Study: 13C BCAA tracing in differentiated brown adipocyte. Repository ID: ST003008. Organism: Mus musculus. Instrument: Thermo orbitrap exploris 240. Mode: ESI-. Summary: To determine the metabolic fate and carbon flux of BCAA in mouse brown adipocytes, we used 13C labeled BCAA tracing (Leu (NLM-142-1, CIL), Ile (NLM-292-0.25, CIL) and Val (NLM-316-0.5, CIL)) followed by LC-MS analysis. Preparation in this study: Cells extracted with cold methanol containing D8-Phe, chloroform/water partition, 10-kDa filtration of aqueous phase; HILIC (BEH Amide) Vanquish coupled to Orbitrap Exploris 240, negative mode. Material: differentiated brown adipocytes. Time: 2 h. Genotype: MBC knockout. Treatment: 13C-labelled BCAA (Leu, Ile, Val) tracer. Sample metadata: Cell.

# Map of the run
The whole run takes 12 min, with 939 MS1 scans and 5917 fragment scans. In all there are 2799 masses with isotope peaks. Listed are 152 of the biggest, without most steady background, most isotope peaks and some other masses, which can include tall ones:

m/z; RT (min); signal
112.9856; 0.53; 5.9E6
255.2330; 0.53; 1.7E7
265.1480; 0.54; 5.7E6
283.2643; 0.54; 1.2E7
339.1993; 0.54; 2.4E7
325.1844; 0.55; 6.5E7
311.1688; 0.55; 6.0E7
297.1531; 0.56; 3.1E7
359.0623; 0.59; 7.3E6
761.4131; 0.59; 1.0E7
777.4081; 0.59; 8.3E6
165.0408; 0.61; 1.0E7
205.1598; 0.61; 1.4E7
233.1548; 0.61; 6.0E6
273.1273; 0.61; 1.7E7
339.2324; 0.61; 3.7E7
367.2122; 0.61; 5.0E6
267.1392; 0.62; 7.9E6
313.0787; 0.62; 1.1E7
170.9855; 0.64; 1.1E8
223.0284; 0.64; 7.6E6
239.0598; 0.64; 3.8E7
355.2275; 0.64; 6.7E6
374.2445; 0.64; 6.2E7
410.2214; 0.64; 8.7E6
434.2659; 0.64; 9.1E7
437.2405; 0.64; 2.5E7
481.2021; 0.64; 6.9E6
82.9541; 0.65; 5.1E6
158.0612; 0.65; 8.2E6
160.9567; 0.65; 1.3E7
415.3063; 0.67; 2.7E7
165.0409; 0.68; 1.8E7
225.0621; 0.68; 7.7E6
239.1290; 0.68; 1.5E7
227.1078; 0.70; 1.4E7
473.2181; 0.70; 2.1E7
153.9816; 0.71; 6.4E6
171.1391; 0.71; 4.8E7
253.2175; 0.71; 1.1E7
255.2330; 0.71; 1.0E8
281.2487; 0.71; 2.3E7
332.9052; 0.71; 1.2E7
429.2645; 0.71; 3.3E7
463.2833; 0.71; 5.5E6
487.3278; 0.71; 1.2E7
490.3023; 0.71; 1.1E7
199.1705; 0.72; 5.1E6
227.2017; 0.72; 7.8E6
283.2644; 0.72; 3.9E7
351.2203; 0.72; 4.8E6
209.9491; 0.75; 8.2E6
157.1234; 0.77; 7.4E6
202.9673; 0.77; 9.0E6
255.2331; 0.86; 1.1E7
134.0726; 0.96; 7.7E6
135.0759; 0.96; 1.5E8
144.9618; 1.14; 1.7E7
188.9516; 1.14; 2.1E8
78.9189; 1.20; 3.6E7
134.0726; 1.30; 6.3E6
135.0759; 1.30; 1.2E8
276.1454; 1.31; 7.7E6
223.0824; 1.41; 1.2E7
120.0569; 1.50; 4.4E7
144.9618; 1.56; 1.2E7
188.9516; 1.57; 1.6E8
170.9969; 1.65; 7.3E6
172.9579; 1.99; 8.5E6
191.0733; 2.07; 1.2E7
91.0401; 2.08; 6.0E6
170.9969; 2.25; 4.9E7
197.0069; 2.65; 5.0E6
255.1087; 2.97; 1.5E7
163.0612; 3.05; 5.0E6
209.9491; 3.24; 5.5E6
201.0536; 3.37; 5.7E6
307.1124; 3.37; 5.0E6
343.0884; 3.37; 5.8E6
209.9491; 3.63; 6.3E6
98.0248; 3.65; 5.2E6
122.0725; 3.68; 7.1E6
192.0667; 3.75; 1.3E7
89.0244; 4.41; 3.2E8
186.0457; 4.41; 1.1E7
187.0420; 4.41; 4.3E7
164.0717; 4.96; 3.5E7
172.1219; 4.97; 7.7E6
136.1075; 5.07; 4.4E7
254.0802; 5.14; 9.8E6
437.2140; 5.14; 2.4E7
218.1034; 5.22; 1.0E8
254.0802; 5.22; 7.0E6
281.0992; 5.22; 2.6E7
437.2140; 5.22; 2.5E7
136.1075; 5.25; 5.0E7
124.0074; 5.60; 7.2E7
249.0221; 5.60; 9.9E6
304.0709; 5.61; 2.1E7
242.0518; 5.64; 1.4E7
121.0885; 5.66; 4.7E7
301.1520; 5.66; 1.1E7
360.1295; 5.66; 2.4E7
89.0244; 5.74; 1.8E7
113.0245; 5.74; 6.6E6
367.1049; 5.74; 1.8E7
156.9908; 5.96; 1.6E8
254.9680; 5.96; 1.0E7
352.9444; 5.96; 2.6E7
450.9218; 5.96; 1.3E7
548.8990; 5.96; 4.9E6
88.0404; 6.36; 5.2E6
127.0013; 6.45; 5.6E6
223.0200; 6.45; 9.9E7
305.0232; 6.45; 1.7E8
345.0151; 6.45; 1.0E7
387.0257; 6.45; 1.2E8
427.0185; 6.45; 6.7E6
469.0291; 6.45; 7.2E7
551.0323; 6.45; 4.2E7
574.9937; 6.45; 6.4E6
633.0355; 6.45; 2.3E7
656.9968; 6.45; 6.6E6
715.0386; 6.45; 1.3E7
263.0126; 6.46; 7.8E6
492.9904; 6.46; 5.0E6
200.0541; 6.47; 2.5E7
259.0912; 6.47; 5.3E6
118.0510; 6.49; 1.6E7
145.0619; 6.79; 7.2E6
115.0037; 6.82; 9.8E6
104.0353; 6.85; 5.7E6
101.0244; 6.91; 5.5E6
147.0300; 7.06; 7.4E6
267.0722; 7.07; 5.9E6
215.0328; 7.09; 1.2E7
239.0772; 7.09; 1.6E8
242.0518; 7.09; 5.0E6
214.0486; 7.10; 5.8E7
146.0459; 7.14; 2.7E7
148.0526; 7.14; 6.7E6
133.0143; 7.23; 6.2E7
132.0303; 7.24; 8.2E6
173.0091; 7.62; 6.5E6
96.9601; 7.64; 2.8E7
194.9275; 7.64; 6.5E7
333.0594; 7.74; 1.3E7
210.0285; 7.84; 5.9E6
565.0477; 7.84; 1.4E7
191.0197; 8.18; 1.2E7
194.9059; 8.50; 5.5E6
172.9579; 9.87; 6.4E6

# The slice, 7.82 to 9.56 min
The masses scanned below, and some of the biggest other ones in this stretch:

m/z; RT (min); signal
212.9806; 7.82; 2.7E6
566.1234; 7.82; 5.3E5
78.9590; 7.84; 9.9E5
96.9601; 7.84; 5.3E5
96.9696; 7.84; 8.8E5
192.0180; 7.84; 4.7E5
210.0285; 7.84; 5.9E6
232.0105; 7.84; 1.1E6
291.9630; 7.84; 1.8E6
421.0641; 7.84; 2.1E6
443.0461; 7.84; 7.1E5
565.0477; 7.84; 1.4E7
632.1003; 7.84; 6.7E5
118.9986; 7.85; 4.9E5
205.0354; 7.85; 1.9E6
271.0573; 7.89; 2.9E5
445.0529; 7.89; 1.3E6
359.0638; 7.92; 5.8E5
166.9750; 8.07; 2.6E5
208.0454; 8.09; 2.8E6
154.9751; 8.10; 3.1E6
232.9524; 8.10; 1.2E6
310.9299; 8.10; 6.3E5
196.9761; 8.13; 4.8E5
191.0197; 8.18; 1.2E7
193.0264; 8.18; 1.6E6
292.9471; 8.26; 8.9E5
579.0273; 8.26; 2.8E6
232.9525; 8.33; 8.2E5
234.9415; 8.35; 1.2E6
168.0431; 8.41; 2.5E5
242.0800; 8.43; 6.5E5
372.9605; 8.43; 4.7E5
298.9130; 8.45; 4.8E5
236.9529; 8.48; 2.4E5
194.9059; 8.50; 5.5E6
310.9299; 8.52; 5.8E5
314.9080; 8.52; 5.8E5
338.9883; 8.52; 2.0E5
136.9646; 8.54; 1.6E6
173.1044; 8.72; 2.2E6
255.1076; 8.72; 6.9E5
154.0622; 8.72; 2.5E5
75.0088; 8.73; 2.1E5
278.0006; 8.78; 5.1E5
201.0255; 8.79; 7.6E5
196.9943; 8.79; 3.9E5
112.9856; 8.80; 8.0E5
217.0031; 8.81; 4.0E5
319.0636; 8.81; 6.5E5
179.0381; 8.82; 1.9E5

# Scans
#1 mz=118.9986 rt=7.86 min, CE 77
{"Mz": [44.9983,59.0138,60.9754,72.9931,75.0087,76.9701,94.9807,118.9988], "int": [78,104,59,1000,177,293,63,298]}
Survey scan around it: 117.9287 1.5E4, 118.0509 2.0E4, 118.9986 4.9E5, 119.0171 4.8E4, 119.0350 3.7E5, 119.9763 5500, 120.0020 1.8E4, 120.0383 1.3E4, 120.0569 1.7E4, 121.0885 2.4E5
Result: Composition C3H3O5-; not identified further.
Peak formulas, by exact mass: m/z 44.9983 CHO2- (loss of C2H2O3); m/z 72.9931 C2HO3- (loss of CH2O2); m/z 75.0087 C2H3O3- (loss of CO2); m/z 118.9988 C3H3O5- (precursor)

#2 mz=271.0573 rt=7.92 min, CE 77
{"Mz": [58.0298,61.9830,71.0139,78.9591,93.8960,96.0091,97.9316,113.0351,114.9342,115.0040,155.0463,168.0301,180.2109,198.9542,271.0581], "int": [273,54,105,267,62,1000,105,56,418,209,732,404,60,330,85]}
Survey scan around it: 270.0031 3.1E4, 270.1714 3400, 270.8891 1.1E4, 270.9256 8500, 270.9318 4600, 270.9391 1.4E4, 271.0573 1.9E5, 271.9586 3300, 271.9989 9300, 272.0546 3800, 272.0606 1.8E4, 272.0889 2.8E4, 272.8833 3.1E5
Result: Composition C10H11N2O7-; not identified further. Likely class: Carboxylic acids and derivatives.
Peak formulas, by exact mass: m/z 58.0298 C2H4NO-; m/z 71.0139 C3H3O2-; m/z 96.0091 C4H2NO2- (loss of C6H9NO5); m/z 113.0351 C4H5N2O2- (loss of C6H6O5); m/z 115.0040 C4H3O4- (loss of C6H8N2O3); m/z 155.0463 C6H7N2O3- (loss of C4H4O4); m/z 168.0301 C7H6NO4- (loss of C3H5NO3); m/z 271.0581 C10H11N2O7- (precursor)

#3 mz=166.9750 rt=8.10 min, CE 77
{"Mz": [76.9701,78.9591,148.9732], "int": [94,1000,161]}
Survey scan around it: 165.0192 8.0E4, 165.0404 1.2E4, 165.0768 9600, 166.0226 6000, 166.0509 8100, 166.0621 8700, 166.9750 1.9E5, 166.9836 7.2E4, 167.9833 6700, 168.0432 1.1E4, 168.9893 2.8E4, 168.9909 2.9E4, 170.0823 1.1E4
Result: C3H4O6P-; most likely C3H5O6P as [M-H]-. No structure assigned.
Possible structures for C3H5O6P [M-H]- (probability): Phosphoenolpyruvate, C=C(OP(=O)(O)O)C(=O)O (0.30); phosphono 2-oxopropanoate, CC(=O)C(=O)OP(=O)(O)O (0.05); phosphono prop-2-eneperoxoate, C=CC(=O)OOP(=O)(O)O (0.04); something else (0.61)
Peak formulas, by exact mass: m/z 78.9591 O3P- (loss of C3H4O3)

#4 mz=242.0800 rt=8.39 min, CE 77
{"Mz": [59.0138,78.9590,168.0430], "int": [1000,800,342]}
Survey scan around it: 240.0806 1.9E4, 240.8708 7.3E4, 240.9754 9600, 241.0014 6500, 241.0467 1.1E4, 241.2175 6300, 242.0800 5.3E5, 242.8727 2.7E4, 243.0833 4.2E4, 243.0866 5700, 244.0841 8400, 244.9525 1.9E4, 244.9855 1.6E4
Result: Composition C7H17NO6P-; not identified further.
Peak formulas, by exact mass: m/z 59.0138 C2H3O2- (loss of C5H14NO4P); m/z 78.9590 O3P- (loss of C7H17NO3); m/z 168.0430 C4H11NO4P- (loss of C3H6O2)

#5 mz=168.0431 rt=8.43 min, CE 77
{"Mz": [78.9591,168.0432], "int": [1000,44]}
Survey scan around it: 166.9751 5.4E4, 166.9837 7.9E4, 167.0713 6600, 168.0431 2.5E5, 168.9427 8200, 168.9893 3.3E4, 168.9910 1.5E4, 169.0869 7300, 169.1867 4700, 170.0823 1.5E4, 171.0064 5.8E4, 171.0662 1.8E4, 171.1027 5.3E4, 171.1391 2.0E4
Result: Comes out with scan 4, which has this ion among its fragments, so it may be a piece formed before the scan. Going by this scan only: C4H11NO4P-; most likely C4H12NO4P as [M-H]-. No structure assigned.
Possible structures for C4H12NO4P [M-H]- (probability): Demanyl phosphate, CN(C)CCOP(=O)(O)O (0.46); 2-(ethylamino)ethyl dihydrogen phosphate, CCNCCOP(=O)(O)O (0.09); (2-amino-2-methylpropyl) dihydrogen phosphate, CC(C)(N)COP(=O)(O)O (0.03); something else (0.42)
Peak formulas, by exact mass: m/z 78.9591 O3P- (loss of C4H11NO); m/z 168.0432 C4H11NO4P- (precursor)

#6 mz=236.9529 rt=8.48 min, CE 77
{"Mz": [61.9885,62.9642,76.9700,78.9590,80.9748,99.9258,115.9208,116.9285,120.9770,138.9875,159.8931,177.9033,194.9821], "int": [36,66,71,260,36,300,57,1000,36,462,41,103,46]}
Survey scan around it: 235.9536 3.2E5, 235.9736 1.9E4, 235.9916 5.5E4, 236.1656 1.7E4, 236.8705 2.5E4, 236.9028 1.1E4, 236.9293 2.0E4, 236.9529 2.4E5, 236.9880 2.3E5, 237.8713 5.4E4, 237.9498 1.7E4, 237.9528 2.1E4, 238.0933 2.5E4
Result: Reads as inorganic or metal-containing ion. The spectrum may be mixed.

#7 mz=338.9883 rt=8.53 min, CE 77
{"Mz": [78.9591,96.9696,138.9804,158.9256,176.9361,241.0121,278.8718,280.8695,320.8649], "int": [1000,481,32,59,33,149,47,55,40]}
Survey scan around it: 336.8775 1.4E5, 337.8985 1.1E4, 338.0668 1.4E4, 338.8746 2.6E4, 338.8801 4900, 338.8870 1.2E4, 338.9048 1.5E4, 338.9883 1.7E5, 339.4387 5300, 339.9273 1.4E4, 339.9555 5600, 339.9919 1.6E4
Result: C6H13O12P2-; most likely C6H14O12P2 as [M-H]-. No structure assigned. Likely class: Organooxygen compounds.
Peak formulas, by exact mass: m/z 78.9591 O3P-; m/z 96.9696 H2O4P-; m/z 241.0121 C6H10O8P- (loss of H3PO4)

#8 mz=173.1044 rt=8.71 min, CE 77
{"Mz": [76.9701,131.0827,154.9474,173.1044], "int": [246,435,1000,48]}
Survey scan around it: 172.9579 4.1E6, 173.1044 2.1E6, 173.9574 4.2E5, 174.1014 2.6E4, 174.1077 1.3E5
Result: Likely Arginine, NC(N)=NCCCC(N)C(=O)O (C6H14N4O2, [M-H]-). Much of the strong signal is not assigned to this ion. The spectrum may be mixed.

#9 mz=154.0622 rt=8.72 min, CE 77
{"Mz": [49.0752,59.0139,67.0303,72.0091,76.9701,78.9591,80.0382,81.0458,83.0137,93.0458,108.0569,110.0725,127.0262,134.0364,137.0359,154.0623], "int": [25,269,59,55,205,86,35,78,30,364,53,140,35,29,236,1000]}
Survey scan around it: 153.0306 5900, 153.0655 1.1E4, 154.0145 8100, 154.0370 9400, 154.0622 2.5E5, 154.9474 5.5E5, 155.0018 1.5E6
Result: C6H9N3O2, [M-H]-: histidine or an isomer (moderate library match). NC(Cc1cnc[nH]1)C(=O)O.
Peak formulas, by exact mass: m/z 67.0303 C3H3N2- (loss of C3H5NO2); m/z 72.0091 C2H2NO2- (loss of C4H6N2); m/z 81.0458 C4H5N2- (loss of C2H3NO2); m/z 93.0458 C5H5N2- (loss of CH3NO2); m/z 108.0569 C5H6N3- (loss of CH2O2); m/z 110.0725 C5H8N3- (loss of CO2); m/z 137.0359 C6H5N2O2- (loss of NH3); m/z 154.0623 C6H8N3O2- (precursor)

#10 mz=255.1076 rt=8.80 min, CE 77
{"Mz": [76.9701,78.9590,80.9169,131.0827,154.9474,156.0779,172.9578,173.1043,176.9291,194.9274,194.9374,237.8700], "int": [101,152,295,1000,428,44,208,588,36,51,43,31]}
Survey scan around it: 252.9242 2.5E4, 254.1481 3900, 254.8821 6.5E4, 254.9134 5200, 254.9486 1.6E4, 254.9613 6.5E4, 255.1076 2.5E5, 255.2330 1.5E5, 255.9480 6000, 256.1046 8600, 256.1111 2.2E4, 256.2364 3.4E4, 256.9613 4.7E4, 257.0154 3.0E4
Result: Appears at about the same time as scan 8, and together they fit one molecule, C6H14N4O2, as [M-H]- there and [M-H+CH3COONa]- here. Without that clue: Low-mass fragments fit 173.1043 C6H13N4O2-, 131.0827 C5H11N2O2-. The spectrum may be mixed.

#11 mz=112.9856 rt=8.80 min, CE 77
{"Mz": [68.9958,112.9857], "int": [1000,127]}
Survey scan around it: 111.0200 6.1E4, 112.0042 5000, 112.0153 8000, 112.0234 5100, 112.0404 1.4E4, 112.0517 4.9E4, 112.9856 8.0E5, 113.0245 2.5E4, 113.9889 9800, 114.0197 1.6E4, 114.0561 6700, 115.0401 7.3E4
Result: Likely Trifluoroacetic acid, O=C(O)C(F)(F)F (C2HF3O2, [M-H]-).
Possible structures for C2HF3O2 [M-H]- (probability): Trifluoroacetic acid, O=C(O)C(F)(F)F (0.82); something else (0.18)
Peak formulas, by exact mass: m/z 68.9958 CF3- (loss of CO2); m/z 112.9857 C2F3O2- (precursor)

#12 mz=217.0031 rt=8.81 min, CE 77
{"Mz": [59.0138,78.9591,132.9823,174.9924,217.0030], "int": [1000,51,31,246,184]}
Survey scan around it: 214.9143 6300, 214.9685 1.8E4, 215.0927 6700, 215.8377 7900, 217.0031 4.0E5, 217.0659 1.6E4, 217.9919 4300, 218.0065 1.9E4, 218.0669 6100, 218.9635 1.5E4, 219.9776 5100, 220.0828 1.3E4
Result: Precursor loses C2H2O to 174.9924. Low-mass fragments fit 59.0138 C2H3O2-. Ranked ion formulas (unconfirmed): C4H11O6P2- 0.26.

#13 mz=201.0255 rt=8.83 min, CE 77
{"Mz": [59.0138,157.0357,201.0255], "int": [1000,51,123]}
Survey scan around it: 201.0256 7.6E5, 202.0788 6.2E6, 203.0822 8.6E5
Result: Ranked ion formulas (unconfirmed): C5H13O4S2- 0.15.

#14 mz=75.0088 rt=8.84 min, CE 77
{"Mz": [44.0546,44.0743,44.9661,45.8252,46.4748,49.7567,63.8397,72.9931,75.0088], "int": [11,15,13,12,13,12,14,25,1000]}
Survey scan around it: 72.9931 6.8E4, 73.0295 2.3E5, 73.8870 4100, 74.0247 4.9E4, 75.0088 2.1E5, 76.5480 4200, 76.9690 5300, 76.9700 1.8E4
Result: C2H3O3-; most likely C2H4O3 as [M-H]-. No structure assigned.

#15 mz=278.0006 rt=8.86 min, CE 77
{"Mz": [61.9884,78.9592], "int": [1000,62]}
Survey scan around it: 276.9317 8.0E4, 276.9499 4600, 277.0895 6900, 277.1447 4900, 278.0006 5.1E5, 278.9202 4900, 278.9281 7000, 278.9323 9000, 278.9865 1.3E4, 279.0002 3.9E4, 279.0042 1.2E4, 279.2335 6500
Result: Ranked ion formulas (unconfirmed): C7H9N3O5PS- 0.54.

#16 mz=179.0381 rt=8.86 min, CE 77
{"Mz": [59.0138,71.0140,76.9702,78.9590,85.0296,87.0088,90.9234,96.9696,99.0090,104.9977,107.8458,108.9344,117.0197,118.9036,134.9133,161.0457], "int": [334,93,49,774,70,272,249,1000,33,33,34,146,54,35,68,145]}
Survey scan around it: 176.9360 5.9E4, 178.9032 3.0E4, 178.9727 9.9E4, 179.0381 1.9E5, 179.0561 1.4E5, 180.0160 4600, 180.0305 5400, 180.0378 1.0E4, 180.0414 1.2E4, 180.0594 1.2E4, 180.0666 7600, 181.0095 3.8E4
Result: Low-mass fragments fit 117.0197 C4H5O4-, 87.0088 C3H3O3-, 85.0296 C4H5O2-, 71.0140 C3H3O2-, 59.0138 C2H3O2-. The spectrum may be mixed.

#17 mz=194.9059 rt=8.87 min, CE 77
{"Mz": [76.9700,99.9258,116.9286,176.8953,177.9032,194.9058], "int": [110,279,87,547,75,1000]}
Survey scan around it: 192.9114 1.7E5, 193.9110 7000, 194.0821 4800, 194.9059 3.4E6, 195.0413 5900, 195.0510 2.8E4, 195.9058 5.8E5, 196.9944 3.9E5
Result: Reads as inorganic or metal-containing ion.

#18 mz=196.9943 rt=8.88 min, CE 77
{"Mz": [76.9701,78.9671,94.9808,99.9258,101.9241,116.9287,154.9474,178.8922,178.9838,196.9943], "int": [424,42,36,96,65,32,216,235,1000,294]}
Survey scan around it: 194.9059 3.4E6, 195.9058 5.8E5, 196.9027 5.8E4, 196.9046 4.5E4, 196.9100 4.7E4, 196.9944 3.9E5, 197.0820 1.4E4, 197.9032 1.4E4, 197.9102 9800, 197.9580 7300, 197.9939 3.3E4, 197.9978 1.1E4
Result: Reads as inorganic or metal-containing ion.

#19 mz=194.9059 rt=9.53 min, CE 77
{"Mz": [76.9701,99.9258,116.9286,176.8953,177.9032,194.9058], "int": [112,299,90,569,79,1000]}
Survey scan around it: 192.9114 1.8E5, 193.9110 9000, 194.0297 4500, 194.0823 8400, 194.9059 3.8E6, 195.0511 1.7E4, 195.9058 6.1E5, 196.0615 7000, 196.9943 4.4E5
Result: Reads as inorganic or metal-containing ion.

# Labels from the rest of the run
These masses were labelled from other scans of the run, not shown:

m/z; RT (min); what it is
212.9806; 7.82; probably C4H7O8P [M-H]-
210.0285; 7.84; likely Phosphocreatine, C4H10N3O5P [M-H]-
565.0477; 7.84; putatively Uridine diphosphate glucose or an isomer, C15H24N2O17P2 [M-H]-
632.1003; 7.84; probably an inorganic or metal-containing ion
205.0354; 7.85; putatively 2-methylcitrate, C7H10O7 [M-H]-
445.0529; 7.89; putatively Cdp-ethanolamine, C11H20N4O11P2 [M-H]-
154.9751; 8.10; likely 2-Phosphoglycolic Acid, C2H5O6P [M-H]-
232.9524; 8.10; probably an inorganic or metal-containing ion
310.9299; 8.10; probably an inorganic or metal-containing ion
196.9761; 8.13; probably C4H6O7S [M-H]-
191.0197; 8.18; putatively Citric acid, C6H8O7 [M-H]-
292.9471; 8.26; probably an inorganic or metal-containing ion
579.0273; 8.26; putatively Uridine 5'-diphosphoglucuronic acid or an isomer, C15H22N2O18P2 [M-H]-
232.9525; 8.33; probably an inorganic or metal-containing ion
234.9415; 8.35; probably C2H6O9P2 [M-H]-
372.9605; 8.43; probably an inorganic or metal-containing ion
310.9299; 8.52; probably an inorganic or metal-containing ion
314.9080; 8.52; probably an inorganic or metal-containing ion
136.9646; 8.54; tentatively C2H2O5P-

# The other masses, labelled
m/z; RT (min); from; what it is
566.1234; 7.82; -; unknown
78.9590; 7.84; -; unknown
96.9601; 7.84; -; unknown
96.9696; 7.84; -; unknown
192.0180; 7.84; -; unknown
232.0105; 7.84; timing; probably [M+Na-2H]- of the molecule that gives 210.0285 (likely Phosphocreatine)
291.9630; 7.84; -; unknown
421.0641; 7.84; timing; probably [2M-H]- of the molecule that gives 210.0285 (likely Phosphocreatine)
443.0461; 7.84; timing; probably [2M+Na-2H]- of the molecule that gives 210.0285 (likely Phosphocreatine)
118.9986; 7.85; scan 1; C3H3O5-
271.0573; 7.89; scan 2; C10H11N2O7-
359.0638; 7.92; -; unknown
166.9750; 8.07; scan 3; probably C3H5O6P [M-H]-
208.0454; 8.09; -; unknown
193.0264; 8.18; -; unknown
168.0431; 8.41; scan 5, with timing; C4H11NO4P-, probably an in-source fragment of the molecule that gives 242.0800 (C7H17NO6P-)
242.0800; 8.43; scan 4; C7H17NO6P-
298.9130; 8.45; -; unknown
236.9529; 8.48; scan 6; probably an inorganic or metal-containing ion
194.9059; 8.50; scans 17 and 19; probably an inorganic or metal-containing ion
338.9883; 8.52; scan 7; probably C6H14O12P2 [M-H]-
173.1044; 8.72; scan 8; likely Arginine, C6H14N4O2 [M-H]- (the spectrum may be mixed)
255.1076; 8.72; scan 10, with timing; probably [M-H+CH3COONa]- of the molecule that gives 173.1044 (likely Arginine)
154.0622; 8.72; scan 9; tentatively histidine or an isomer, C6H9N3O2 [M-H]-
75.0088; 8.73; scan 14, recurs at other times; probably C2H4O3 [M-H]- (perhaps background, or a peak's tail)
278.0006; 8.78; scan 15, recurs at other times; unknown (perhaps background, or a peak's tail)
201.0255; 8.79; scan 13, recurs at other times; unknown (perhaps background, or a peak's tail)
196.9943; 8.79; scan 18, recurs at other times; probably an inorganic or metal-containing ion (perhaps background, or a peak's tail)
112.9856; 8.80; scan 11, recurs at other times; likely Trifluoroacetic acid, C2HF3O2 [M-H]-, usually a lab contaminant (perhaps background, or a peak's tail)
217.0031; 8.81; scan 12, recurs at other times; unknown (perhaps background, or a peak's tail)
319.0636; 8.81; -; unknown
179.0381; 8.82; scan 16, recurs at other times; unknown (perhaps background, or a peak's tail)

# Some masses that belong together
- At 7.84 min, 4 masses probably come from one molecule, likely Phosphocreatine (C4H10N3O5P): 210.0285 [M-H]-, 232.0105 [M+Na-2H]-, 421.0641 [2M-H]- and 443.0461 [2M+Na-2H]-.
- At 8.72 min, 2 masses probably come from one molecule, likely Arginine (C6H14N4O2): 173.1044 [M-H]- and 255.1076 [M-H+CH3COONa]-.